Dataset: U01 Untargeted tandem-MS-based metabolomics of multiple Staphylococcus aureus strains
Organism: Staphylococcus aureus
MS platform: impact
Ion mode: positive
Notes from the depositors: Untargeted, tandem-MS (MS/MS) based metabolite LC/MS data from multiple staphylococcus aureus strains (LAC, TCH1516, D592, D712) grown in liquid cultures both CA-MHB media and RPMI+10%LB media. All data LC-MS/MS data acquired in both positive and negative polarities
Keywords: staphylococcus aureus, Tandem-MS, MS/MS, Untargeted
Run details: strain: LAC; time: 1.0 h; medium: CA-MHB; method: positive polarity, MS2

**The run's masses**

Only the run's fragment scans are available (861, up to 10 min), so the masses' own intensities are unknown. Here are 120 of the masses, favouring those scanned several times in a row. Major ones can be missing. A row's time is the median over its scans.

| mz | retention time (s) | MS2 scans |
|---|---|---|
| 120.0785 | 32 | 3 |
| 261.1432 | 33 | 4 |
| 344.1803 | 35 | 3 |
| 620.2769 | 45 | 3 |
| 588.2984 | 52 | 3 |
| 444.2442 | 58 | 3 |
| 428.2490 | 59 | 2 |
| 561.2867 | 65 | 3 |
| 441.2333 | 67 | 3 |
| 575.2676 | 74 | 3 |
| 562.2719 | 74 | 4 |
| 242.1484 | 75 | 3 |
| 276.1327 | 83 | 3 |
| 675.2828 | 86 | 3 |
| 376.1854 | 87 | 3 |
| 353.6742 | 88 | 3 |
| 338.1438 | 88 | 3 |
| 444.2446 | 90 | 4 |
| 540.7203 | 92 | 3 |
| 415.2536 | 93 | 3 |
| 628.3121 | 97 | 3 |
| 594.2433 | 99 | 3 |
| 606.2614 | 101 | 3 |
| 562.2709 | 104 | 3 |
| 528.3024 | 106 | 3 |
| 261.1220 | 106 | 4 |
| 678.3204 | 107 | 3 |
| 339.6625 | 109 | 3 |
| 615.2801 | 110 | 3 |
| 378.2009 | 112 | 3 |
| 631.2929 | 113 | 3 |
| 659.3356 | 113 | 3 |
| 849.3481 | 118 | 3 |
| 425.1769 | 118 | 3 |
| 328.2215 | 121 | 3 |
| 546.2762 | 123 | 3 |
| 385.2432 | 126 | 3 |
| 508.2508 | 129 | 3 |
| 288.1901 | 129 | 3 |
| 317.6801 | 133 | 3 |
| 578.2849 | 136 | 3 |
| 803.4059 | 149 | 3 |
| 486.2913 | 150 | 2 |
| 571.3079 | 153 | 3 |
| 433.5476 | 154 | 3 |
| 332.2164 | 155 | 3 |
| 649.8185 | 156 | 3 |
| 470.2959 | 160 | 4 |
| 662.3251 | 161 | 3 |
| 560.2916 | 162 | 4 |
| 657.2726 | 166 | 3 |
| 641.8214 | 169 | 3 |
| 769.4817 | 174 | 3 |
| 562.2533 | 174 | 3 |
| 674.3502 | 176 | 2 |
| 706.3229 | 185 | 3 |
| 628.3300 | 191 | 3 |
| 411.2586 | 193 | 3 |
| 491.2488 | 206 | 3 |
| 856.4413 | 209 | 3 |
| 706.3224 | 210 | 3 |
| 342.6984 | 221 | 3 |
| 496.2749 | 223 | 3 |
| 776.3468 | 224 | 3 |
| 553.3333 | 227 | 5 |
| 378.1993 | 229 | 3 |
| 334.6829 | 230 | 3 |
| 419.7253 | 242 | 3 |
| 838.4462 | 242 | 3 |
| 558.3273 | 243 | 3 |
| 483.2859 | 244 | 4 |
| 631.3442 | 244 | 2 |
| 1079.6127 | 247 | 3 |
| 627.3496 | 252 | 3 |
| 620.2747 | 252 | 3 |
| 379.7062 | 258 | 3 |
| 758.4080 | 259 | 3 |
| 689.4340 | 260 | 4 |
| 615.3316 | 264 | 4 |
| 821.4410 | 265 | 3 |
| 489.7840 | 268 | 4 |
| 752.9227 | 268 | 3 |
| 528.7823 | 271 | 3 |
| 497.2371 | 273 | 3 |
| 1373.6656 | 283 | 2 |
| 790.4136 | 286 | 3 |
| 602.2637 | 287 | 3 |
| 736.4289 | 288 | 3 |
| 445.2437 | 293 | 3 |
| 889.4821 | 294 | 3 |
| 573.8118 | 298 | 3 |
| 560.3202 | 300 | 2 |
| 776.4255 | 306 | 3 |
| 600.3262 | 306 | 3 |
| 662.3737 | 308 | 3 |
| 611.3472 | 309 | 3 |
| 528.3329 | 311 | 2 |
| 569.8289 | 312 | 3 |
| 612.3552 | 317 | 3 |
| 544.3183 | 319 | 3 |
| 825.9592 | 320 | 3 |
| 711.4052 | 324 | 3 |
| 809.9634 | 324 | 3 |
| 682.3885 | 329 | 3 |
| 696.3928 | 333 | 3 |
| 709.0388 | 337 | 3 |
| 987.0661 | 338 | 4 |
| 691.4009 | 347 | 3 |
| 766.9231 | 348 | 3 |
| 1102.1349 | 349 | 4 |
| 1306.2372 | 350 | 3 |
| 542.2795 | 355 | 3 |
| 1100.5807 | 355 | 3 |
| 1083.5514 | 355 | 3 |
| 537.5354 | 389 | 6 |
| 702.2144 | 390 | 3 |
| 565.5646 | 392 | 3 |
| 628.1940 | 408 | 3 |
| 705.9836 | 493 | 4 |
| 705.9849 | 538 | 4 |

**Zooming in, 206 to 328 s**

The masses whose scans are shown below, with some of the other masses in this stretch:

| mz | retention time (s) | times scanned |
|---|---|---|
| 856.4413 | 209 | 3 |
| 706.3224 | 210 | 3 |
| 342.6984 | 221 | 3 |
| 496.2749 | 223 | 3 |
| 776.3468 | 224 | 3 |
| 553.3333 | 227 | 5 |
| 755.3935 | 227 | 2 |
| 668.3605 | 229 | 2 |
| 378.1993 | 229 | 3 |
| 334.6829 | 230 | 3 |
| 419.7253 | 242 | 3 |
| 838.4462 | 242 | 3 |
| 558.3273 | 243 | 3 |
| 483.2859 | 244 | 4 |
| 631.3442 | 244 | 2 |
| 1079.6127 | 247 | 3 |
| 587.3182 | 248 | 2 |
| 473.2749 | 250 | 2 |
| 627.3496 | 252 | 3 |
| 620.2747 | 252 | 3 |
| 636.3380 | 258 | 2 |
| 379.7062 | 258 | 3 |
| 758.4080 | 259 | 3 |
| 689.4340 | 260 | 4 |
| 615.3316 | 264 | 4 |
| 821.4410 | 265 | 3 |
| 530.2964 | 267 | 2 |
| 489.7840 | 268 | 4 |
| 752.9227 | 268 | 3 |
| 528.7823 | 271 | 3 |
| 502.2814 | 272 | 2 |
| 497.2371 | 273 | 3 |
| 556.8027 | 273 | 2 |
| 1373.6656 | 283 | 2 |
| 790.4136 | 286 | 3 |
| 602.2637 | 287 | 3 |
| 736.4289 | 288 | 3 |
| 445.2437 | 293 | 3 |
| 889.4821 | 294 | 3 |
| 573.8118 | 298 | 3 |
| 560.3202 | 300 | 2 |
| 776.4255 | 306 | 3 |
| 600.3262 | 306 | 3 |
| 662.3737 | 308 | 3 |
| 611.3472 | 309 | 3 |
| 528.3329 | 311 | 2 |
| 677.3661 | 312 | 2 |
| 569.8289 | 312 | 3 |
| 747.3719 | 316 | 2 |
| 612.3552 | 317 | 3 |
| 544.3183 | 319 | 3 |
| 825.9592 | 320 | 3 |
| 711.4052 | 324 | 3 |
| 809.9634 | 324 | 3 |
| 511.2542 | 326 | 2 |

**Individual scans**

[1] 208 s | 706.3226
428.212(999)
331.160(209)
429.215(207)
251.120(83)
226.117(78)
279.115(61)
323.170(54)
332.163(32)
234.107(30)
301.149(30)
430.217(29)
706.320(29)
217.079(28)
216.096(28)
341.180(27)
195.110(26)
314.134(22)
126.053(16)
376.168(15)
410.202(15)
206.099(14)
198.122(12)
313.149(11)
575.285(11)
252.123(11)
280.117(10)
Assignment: Ion C32H48N7O9S+, likely [M+H]+ of C32H47N7O9S; structure open. Confidence 0.94. Likely class: Polypeptides.
Candidates for C32H47N7O9S [M+H]+, with the chance of each: CSCCC(N)C(=O)NC(Cc1ccccc1)C(=O)N1CCCC1C(=O)N1CCCC1C(=O)NC(CCC(N)=O)C(=O)NC(CO)C(=O)O (in silico) (0.19); something else (0.81)
Annotated peaks: 226.117 = C10H16N3O3+; 251.120 = C13H19N2OS+; 706.320 = C32H48N7O9S+ precursor

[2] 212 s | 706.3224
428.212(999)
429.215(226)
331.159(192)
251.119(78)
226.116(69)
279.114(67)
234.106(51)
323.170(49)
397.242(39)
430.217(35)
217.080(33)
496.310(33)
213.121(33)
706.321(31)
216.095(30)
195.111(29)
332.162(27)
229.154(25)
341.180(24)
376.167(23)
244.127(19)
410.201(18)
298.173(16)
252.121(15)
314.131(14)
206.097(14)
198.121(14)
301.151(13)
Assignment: Ion C32H48N7O9S+, likely [M+H]+ of C32H47N7O9S; structure open. Confidence 0.99. Likely class: Polypeptides.
Candidates for C32H47N7O9S [M+H]+, with the chance of each: CSCCC(N)C(=O)NC(Cc1ccccc1)C(=O)N1CCCC1C(=O)N1CCCC1C(=O)NC(CCC(N)=O)C(=O)NC(CO)C(=O)O (in silico) (0.21); something else (0.79)
Annotated peaks: 251.119 = C13H19N2OS+; 706.321 = C32H48N7O9S+ precursor

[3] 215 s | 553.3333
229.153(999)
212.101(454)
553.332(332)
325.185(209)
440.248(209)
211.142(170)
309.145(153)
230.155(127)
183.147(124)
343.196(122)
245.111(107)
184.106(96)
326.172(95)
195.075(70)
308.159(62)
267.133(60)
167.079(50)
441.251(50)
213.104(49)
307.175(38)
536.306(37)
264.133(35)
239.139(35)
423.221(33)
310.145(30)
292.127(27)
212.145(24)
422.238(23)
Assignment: Ion C26H45N6O7+, likely [M+H]+ of C26H44N6O7; structure open. Confidence 1.00.
Annotated peaks: 195.075 = C9H11N2O3+; 211.142 = C11H19N2O2+; 212.101 = C9H14N3O3+; 229.153 = C11H21N2O3+; 308.159 = C15H22N3O4+; 309.145 = C15H21N2O5+; 325.185 = C15H25N4O4+; 326.172 = C15H24N3O5+; 343.196 = C15H27N4O5+; 440.248 = C20H34N5O6+; 553.332 = C26H45N6O7+ precursor

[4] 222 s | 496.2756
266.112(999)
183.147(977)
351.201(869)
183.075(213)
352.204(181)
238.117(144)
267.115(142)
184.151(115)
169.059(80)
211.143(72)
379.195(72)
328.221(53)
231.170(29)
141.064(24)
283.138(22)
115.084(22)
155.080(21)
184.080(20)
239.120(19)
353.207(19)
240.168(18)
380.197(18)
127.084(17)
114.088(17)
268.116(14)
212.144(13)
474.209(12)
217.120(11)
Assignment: Ion C23H38N5O7+, likely [M+H]+ of C23H37N5O7; structure open. Confidence 0.99. Likely class: Polypeptides.
Candidates for C23H37N5O7 [M+H]+, with the chance of each: CCC(C)C(NC(=O)C1CCCN1C(=O)CNC(=O)C1CCC(=O)N1)C(=O)NC(C(=O)O)C(C)C (in silico) (0.15); CC(C)CC(NC(=O)C1CCCN1C(=O)CNC(=O)C1CCC(=O)N1)C(=O)NC(C(=O)O)C(C)C (in silico) (0.04); something else (0.81)
Annotated peaks: 169.059 = C7H9N2O3+; 183.075 = C8H11N2O3+; 183.147 = C10H19N2O+; 211.143 = C11H19N2O2+; 238.117 = C11H16N3O3+; 266.112 = C12H16N3O4+; 328.221 = C16H30N3O4+; 351.201 = C17H27N4O4+; 379.195 = C18H27N4O5+

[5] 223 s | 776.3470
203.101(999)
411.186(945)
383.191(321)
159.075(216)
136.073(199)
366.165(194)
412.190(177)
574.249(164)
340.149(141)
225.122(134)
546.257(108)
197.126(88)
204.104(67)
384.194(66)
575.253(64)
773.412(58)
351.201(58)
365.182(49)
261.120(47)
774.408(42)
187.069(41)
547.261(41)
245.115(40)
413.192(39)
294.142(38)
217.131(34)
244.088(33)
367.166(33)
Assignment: Ion C35H50N7O13+, likely [M+H]+ of C35H49N7O13; structure open. Confidence 0.93. Likely class: Polypeptides.
Candidates for C35H49N7O13 [M+H]+, with the chance of each: CC(C)CC(NC(=O)C1CCC(=O)N1)C(=O)NC(CC(=O)O)C(=O)NC(C)C(=O)NC(Cc1ccc(O)cc1)C(=O)N1CCCC1C(=O)NC(CO)C(=O)O (in silico) (0.10); something else (0.90)
Annotated peaks: 159.075 = C6H11N2O3+; 203.101 = C8H15N2O4+; 225.122 = C11H17N2O3+

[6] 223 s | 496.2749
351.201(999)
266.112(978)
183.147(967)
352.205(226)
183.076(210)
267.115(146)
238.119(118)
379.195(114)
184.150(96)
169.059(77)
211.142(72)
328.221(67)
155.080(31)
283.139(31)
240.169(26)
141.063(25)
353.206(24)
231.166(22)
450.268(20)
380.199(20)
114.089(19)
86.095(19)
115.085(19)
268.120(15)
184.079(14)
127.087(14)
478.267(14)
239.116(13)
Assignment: Ion C23H38N5O7+, likely [M+H]+ of C23H37N5O7; structure open. Confidence 0.99. Likely class: Polypeptides.
Candidates for C23H37N5O7 [M+H]+, with the chance of each: CCC(C)C(NC(=O)C1CCCN1C(=O)CNC(=O)C1CCC(=O)N1)C(=O)NC(C(=O)O)C(C)C (in silico) (0.15); CC(C)CC(NC(=O)C1CCCN1C(=O)CNC(=O)C1CCC(=O)N1)C(=O)NC(C(=O)O)C(C)C (in silico) (0.04); something else (0.81)
Annotated peaks: 169.059 = C7H9N2O3+; 183.076 = C8H11N2O3+; 183.147 = C10H19N2O+; 211.142 = C11H19N2O2+; 266.112 = C12H16N3O4+; 328.221 = C16H30N3O4+; 351.201 = C17H27N4O4+; 379.195 = C18H27N4O5+

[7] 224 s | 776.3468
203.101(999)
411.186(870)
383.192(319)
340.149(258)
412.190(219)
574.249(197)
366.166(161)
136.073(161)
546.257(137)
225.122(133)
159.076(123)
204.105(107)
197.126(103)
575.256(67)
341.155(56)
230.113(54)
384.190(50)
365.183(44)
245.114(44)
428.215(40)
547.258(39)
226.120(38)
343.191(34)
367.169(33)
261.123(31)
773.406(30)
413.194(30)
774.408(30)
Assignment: Ion C35H50N7O13+, likely [M+H]+ of C35H49N7O13; structure open. Confidence 0.95.
Candidates for C35H49N7O13 [M+H]+, with the chance of each: CC(C)CC(NC(=O)C1CCC(=O)N1)C(=O)NC(CC(=O)O)C(=O)NC(C)C(=O)NC(Cc1ccc(O)cc1)C(=O)N1CCCC1C(=O)NC(CO)C(=O)O (in silico) (0.10); something else (0.90)
Annotated peaks: 159.076 = C6H11N2O3+; 203.101 = C8H15N2O4+; 225.122 = C11H17N2O3+

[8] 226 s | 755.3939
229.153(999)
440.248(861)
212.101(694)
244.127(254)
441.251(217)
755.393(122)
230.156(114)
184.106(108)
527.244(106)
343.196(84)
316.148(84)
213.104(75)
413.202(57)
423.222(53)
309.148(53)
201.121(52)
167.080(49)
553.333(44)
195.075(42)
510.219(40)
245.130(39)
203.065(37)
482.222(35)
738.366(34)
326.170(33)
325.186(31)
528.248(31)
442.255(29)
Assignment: Ion C33H55N8O12+, likely [M+H]+ of C33H54N8O12; structure open. Confidence 0.99.
Annotated peaks: 184.106 = C8H14N3O2+; 195.075 = C9H11N2O3+; 212.101 = C9H14N3O3+; 755.393 = C33H55N8O12+ precursor

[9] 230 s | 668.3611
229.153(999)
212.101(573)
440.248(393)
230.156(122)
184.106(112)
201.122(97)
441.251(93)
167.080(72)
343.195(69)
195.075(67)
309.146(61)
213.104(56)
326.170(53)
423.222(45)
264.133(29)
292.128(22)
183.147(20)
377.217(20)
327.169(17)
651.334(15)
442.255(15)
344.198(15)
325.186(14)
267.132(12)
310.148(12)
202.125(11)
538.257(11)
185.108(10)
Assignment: Ion C30H50N7O10+, likely [M+H]+ of C30H49N7O10; structure open. Confidence 1.00.
Annotated peaks: 167.080 = C8H11N2O2+; 195.075 = C9H11N2O3+; 201.122 = C9H17N2O3+; 212.101 = C9H14N3O3+; 229.153 = C11H21N2O3+

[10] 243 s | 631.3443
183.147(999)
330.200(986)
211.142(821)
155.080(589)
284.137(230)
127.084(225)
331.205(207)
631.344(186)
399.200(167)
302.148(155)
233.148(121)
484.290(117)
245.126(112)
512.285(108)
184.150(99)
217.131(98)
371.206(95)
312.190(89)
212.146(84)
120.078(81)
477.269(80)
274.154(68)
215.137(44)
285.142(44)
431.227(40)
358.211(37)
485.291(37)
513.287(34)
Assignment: Ion C31H47N6O8+, likely [M+H]+ of C31H46N6O8; structure open. Confidence 0.96. Likely class: Polypeptides.
Annotated peaks: 211.142 = C11H19N2O2+; 215.137 = C10H19N2O3+; 233.148 = C10H21N2O4+; 245.126 = C14H17N2O2+; 274.154 = C15H20N3O2+; 284.137 = C16H18N3O2+; 302.148 = C16H20N3O3+; 312.190 = C15H26N3O4+; 330.200 = C15H28N3O5+; 431.227 = C22H31N4O5+; 512.285 = C27H38N5O5+; 631.344 = C31H47N6O8+ precursor

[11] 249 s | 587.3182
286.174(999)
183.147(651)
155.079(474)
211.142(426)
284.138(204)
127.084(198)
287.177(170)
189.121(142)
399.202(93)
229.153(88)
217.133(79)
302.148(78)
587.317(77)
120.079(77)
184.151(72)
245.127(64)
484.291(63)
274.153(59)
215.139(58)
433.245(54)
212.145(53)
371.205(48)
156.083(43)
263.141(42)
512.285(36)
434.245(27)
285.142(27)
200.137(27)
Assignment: Ion C29H43N6O7+, likely [M+H]+ of C29H42N6O7; structure open. Confidence 0.98. Likely class: Polypeptides.
Candidates for C29H42N6O7 [M+H]+, with the chance of each: CC(C)CC(NC(=O)C1CCCN1C(=O)C(Cc1ccccc1)NC(=O)C1CCCN1C(=O)CN)C(=O)NCC(=O)O (in silico) (0.13); CCC(C)C(NC(=O)C1CCCN1C(=O)C(Cc1ccccc1)NC(=O)C1CCCN1C(=O)CN)C(=O)NCC(=O)O (in silico) (0.06); something else (0.81)
Annotated peaks: 183.147 = C10H19N2O+; 189.121 = C8H17N2O3+; 211.142 = C11H19N2O2+; 215.139 = C10H19N2O3+; 217.133 = C13H17N2O+; 229.153 = C11H21N2O3+; 245.127 = C14H17N2O2+; 263.141 = C19H19O+; 274.153 = C15H20N3O2+; 284.138 = C16H18N3O2+; 286.174 = C13H24N3O4+; 302.148 = C16H20N3O3+; 484.291 = C26H38N5O4+; 587.317 = C29H43N6O7+ precursor

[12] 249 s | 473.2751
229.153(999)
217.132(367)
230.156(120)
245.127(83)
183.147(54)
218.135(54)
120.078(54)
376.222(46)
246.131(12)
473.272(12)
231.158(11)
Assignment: Ion C25H37N4O5+, likely [M+H]+ of C25H36N4O5; structure open. Confidence 1.00. Likely class: Polypeptides.
Candidates for C25H36N4O5 [M+H]+, with the chance of each: CCC(C)C(NC(=O)C1CCCN1C(=O)C(Cc1ccccc1)NC(=O)C1CCCN1)C(=O)O (in silico) (0.19); CC(C)CC(NC(=O)C1CCCN1C(=O)C(Cc1ccccc1)NC(=O)C1CCCN1)C(=O)O (in silico) (0.03); something else (0.78)
Annotated peaks: 217.132 = C13H17N2O+; 229.153 = C11H21N2O3+; 245.127 = C14H17N2O2+; 376.222 = C20H30N3O4+; 473.272 = C25H37N4O5+ precursor

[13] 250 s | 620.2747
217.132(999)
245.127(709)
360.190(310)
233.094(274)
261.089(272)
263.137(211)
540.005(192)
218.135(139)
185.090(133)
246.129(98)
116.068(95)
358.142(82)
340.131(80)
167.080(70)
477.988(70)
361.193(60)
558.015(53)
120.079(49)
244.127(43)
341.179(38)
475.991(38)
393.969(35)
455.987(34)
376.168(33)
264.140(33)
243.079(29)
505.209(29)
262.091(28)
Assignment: Ion C29H42N5O8S+, likely [M+H]+ of C29H41N5O8S; structure open. Confidence 0.99. Likely class: Polypeptides.
Candidates for C29H41N5O8S [M+H]+, with the chance of each: CSCCC(NC(=O)C(N)CCC(=O)O)C(=O)N1CCCC1C(=O)NC(Cc1ccccc1)C(=O)N1CCCC1C(=O)O (in silico) (0.23); something else (0.77)
Annotated peaks: 167.080 = C8H11N2O2+; 217.132 = C13H17N2O+; 244.127 = C10H18N3O4+; 245.127 = C14H17N2O2+; 263.137 = C14H19N2O3+; 358.142 = C15H24N3O5S+

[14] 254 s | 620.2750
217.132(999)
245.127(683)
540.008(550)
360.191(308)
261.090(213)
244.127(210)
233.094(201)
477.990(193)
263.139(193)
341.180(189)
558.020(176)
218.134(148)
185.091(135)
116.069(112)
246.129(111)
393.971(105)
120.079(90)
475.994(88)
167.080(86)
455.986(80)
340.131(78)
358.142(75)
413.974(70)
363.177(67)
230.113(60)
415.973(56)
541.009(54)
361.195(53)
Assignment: Ion C29H42N5O8S+, likely [M+H]+ of C29H41N5O8S; structure open. Confidence 0.98.
Candidates for C29H41N5O8S [M+H]+, with the chance of each: CSCCC(NC(=O)C(N)CCC(=O)O)C(=O)N1CCCC1C(=O)NC(Cc1ccccc1)C(=O)N1CCCC1C(=O)O (in silico) (0.23); something else (0.77)
Annotated peaks: 167.080 = C8H11N2O2+; 185.091 = C8H13N2O3+; 217.132 = C13H17N2O+; 230.113 = C9H16N3O4+; 244.127 = C10H18N3O4+; 245.127 = C14H17N2O2+; 263.139 = C14H19N2O3+; 358.142 = C15H24N3O5S+

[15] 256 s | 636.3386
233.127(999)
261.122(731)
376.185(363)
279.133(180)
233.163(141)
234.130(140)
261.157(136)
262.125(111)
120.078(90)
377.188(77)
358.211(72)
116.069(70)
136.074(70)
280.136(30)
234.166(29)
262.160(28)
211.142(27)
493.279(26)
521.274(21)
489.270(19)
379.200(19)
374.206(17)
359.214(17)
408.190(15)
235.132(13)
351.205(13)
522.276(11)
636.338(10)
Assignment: Ion C34H46N5O7+, likely [M+H]+ of C34H45N5O7; structure open. Confidence 1.00.
Candidates for C34H45N5O7 [M+H]+, with the chance of each: CCC(C)C(NC(=O)C(N)Cc1ccccc1)C(=O)N1CCCC1C(=O)NC(Cc1ccc(O)cc1)C(=O)N1CCCC1C(=O)O (in silico) (0.07); CC(C)CC(NC(=O)C(N)Cc1ccccc1)C(=O)N1CCCC1C(=O)NC(Cc1ccc(O)cc1)C(=O)N1CCCC1C(=O)O (in silico) (0.05); something else (0.88)
Annotated peaks: 233.127 = C13H17N2O2+; 233.163 = C14H21N2O+; 261.122 = C14H17N2O3+; 261.157 = C15H21N2O2+; 279.133 = C14H19N2O4+; 358.211 = C20H28N3O3+; 376.185 = C19H26N3O5+; 636.338 = C34H46N5O7+ precursor

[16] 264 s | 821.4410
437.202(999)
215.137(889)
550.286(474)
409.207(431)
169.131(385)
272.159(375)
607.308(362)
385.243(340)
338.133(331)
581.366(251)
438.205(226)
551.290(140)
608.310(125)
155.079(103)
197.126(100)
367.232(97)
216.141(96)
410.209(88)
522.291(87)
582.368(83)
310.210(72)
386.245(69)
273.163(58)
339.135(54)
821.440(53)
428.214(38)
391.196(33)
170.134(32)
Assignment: Ion C38H61N8O12+, likely [M+H]+ of C38H60N8O12; structure open. Confidence 0.93.
Candidates for C38H60N8O12 [M+H]+, with the chance of each: CC(C)CC(NC(=O)C(NC(=O)C1CCCN1C(=O)C(CCC(=O)O)NC(=O)C1CCC(=O)N1)C(C)C)C(=O)NCC(=O)N1CCCC1C(=O)NC(C(=O)O)C(C)C (in silico) (0.20); something else (0.80)
Annotated peaks: 215.137 = C10H19N2O3+; 821.440 = C38H61N8O12+ precursor

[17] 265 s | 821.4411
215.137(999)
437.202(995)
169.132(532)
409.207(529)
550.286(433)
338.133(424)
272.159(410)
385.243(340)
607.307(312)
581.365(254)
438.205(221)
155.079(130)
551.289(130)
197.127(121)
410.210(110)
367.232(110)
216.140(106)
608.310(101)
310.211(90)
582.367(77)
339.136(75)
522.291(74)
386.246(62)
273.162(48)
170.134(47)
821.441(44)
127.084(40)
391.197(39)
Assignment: Ion C38H61N8O12+, likely [M+H]+ of C38H60N8O12; structure open. Confidence 0.93. Likely class: Polypeptides.
Candidates for C38H60N8O12 [M+H]+, with the chance of each: CC(C)CC(NC(=O)C(NC(=O)C1CCCN1C(=O)C(CCC(=O)O)NC(=O)C1CCC(=O)N1)C(C)C)C(=O)NCC(=O)N1CCCC1C(=O)NC(C(=O)O)C(C)C (in silico) (0.20); something else (0.80)
Annotated peaks: 169.132 = C9H17N2O+; 197.127 = C10H17N2O2+; 215.137 = C10H19N2O3+; 310.211 = C16H28N3O3+; 821.441 = C38H61N8O12+ precursor

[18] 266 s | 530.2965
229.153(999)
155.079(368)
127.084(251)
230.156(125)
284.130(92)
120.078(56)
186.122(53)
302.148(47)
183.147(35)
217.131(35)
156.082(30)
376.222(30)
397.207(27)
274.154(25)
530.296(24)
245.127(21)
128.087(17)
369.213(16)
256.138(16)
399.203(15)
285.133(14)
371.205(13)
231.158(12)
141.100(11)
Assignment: Ion C27H40N5O6+, likely [M+H]+ of C27H39N5O6; structure open. Confidence 0.97. Likely class: Polypeptides.
Candidates for C27H39N5O6 [M+H]+, with the chance of each: CCC(C)C(NC(=O)C1CCCN1C(=O)C(Cc1ccccc1)NC(=O)C1CCCN1C(=O)CN)C(=O)O (0.49); CC(C)CC(NC(=O)C1CCCN1C(=O)C(Cc1ccccc1)NC(=O)C1CCCN1C(=O)CN)C(=O)O (0.21); something else (0.30)
Annotated peaks: 186.122 = C8H16N3O2+; 229.153 = C11H21N2O3+; 302.148 = C16H20N3O3+; 530.296 = C27H40N5O6+ precursor

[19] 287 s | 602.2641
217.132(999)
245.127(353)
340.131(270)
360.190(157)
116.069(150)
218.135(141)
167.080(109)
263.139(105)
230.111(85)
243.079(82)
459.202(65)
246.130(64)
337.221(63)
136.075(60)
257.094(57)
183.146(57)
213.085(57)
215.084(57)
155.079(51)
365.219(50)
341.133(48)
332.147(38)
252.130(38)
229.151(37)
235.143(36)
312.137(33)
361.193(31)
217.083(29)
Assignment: Ion C29H40N5O7S+, likely [M+H]+ of C29H39N5O7S; structure open. Confidence 0.95.
Candidates for C29H39N5O7S [M+H]+, with the chance of each: CSCCC(NC(=O)C1CCC(=O)N1)C(=O)N1CCCC1C(=O)NC(Cc1ccccc1)C(=O)N1CCCC1C(=O)O (in silico) (0.22); something else (0.78)
Annotated peaks: 136.075 = C8H10NO+; 167.080 = C8H11N2O2+; 213.085 = C9H13N2O4+; 217.132 = C13H17N2O+; 245.127 = C14H17N2O2+; 263.139 = C14H19N2O3+; 340.131 = C15H22N3O4S+

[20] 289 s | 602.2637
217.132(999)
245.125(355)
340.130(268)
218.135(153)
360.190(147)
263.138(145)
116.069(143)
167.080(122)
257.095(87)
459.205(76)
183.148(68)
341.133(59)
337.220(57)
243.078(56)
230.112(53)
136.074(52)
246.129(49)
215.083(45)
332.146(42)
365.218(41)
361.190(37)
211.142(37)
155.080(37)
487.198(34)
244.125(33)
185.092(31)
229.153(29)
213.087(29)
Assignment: Ion C29H40N5O7S+, likely [M+H]+ of C29H39N5O7S; structure open. Confidence 0.96.
Candidates for C29H39N5O7S [M+H]+, with the chance of each: CSCCC(NC(=O)C1CCC(=O)N1)C(=O)N1CCCC1C(=O)NC(Cc1ccccc1)C(=O)N1CCCC1C(=O)O (in silico) (0.22); something else (0.78)
Annotated peaks: 167.080 = C8H11N2O2+; 183.148 = C10H19N2O+; 217.132 = C13H17N2O+; 230.112 = C9H16N3O4+; 263.138 = C14H19N2O3+

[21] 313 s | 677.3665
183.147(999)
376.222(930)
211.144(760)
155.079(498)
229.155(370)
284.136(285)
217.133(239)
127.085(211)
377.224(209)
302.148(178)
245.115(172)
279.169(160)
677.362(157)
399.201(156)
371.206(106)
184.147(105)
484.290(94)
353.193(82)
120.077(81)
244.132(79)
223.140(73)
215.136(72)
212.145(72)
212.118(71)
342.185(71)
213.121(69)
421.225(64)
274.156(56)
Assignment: Ion C36H49N6O7+, likely [M+H]+ of C36H48N6O7; structure open. Confidence 0.94. Likely class: Polypeptides.
Annotated peaks: 211.144 = C11H19N2O2+; 212.118 = C13H14N3+; 217.133 = C13H17N2O+; 223.140 = C7H19N4O4+; 229.155 = C11H21N2O3+; 244.132 = C15H18NO2+; 279.169 = C15H23N2O3+; 302.148 = C16H20N3O3+; 342.185 = C24H24NO+; 399.201 = C21H27N4O4+; 421.225 = C29H29N2O+; 677.362 = C36H49N6O7+ precursor

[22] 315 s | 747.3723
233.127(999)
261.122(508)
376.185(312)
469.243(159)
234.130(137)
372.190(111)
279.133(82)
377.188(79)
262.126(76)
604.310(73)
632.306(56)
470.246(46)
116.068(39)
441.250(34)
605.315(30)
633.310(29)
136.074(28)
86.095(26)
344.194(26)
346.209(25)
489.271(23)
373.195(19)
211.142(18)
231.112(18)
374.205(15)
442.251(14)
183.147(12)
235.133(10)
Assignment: Ion C39H51N6O9+, likely [M+H]+ of C39H50N6O9; structure open. Confidence 0.96. Likely class: Polypeptides.
Annotated peaks: 233.127 = C13H17N2O2+; 261.122 = C14H17N2O3+; 372.190 = C20H26N3O4+; 376.185 = C19H26N3O5+; 632.306 = C34H42N5O7+

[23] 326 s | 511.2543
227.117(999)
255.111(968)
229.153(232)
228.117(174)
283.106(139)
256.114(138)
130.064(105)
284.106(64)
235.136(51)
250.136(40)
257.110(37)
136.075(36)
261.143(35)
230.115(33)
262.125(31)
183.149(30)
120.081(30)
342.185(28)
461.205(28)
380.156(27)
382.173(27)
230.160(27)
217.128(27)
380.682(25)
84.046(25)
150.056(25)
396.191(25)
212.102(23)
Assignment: Ion C27H35N4O6+, likely [M+H]+ of C27H34N4O6; structure open. Confidence 0.93.
Annotated peaks: 130.064 = C9H8N+; 227.117 = C14H15N2O+; 229.153 = C11H21N2O3+; 255.111 = C15H15N2O2+; 283.106 = C16H15N2O3+

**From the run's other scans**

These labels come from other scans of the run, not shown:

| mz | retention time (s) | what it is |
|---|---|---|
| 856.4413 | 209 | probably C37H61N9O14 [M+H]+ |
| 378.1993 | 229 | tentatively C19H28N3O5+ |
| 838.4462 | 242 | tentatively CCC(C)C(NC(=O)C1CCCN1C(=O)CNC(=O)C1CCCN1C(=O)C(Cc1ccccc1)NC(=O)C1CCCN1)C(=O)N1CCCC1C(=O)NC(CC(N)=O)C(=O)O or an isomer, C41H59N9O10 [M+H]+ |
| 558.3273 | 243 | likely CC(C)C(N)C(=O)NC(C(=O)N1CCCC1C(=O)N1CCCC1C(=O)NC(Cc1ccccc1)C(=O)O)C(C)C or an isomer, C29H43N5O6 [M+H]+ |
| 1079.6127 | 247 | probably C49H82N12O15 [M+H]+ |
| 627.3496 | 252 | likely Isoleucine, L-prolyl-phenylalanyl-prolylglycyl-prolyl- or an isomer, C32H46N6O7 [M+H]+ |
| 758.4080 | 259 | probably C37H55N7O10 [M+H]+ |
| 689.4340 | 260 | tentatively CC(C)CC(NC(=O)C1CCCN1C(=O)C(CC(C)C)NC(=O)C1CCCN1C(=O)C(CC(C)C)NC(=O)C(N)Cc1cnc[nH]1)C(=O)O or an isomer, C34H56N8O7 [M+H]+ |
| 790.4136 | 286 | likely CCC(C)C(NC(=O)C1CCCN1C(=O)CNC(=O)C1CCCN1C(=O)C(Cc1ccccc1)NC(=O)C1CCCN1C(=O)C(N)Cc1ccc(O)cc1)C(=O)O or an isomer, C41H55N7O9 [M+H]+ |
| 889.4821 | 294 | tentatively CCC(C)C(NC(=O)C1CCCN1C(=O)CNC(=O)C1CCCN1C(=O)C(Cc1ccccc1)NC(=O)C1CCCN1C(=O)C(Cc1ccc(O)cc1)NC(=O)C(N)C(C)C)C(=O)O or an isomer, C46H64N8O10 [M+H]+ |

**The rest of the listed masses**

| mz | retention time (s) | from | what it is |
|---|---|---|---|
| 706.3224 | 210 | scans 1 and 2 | probably C32H47N7O9S [M+H]+ |
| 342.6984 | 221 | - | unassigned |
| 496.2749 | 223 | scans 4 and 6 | probably C23H37N5O7 [M+H]+ |
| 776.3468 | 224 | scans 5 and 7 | probably C35H49N7O13 [M+H]+ |
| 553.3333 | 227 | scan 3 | probably C26H44N6O7 [M+H]+ |
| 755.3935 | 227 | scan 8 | probably C33H54N8O12 [M+H]+ |
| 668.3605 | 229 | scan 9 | probably C30H49N7O10 [M+H]+ |
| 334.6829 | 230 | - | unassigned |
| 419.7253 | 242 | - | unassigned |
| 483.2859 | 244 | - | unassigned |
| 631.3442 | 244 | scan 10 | probably C31H46N6O8 [M+H]+ |
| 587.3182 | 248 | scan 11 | probably C29H42N6O7 [M+H]+ |
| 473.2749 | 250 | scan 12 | probably C25H36N4O5 [M+H]+ |
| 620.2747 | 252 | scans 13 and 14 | probably C29H41N5O8S [M+H]+ |
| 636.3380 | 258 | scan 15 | probably C34H45N5O7 [M+H]+ |
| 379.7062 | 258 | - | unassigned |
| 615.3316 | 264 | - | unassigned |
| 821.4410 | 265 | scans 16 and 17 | probably C38H60N8O12 [M+H]+ |
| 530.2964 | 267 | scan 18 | probably C27H39N5O6 [M+H]+ |
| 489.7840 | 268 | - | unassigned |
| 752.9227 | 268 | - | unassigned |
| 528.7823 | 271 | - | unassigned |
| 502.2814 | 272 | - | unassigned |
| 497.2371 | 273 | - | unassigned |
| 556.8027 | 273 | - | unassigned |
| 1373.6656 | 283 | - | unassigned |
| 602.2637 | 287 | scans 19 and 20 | probably C29H39N5O7S [M+H]+ |
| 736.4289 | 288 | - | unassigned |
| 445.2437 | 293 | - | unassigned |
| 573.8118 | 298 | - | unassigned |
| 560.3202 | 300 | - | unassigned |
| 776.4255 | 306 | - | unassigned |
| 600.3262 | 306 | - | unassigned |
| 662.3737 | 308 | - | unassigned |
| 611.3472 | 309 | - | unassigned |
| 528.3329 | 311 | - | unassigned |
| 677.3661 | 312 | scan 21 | probably C36H48N6O7 [M+H]+ |
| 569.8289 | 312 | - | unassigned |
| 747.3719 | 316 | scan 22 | probably C39H50N6O9 [M+H]+ |
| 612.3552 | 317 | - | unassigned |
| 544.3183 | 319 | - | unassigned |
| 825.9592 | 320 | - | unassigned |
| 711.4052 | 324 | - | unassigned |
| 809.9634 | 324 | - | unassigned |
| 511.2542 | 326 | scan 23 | probably C27H34N4O6 [M+H]+ |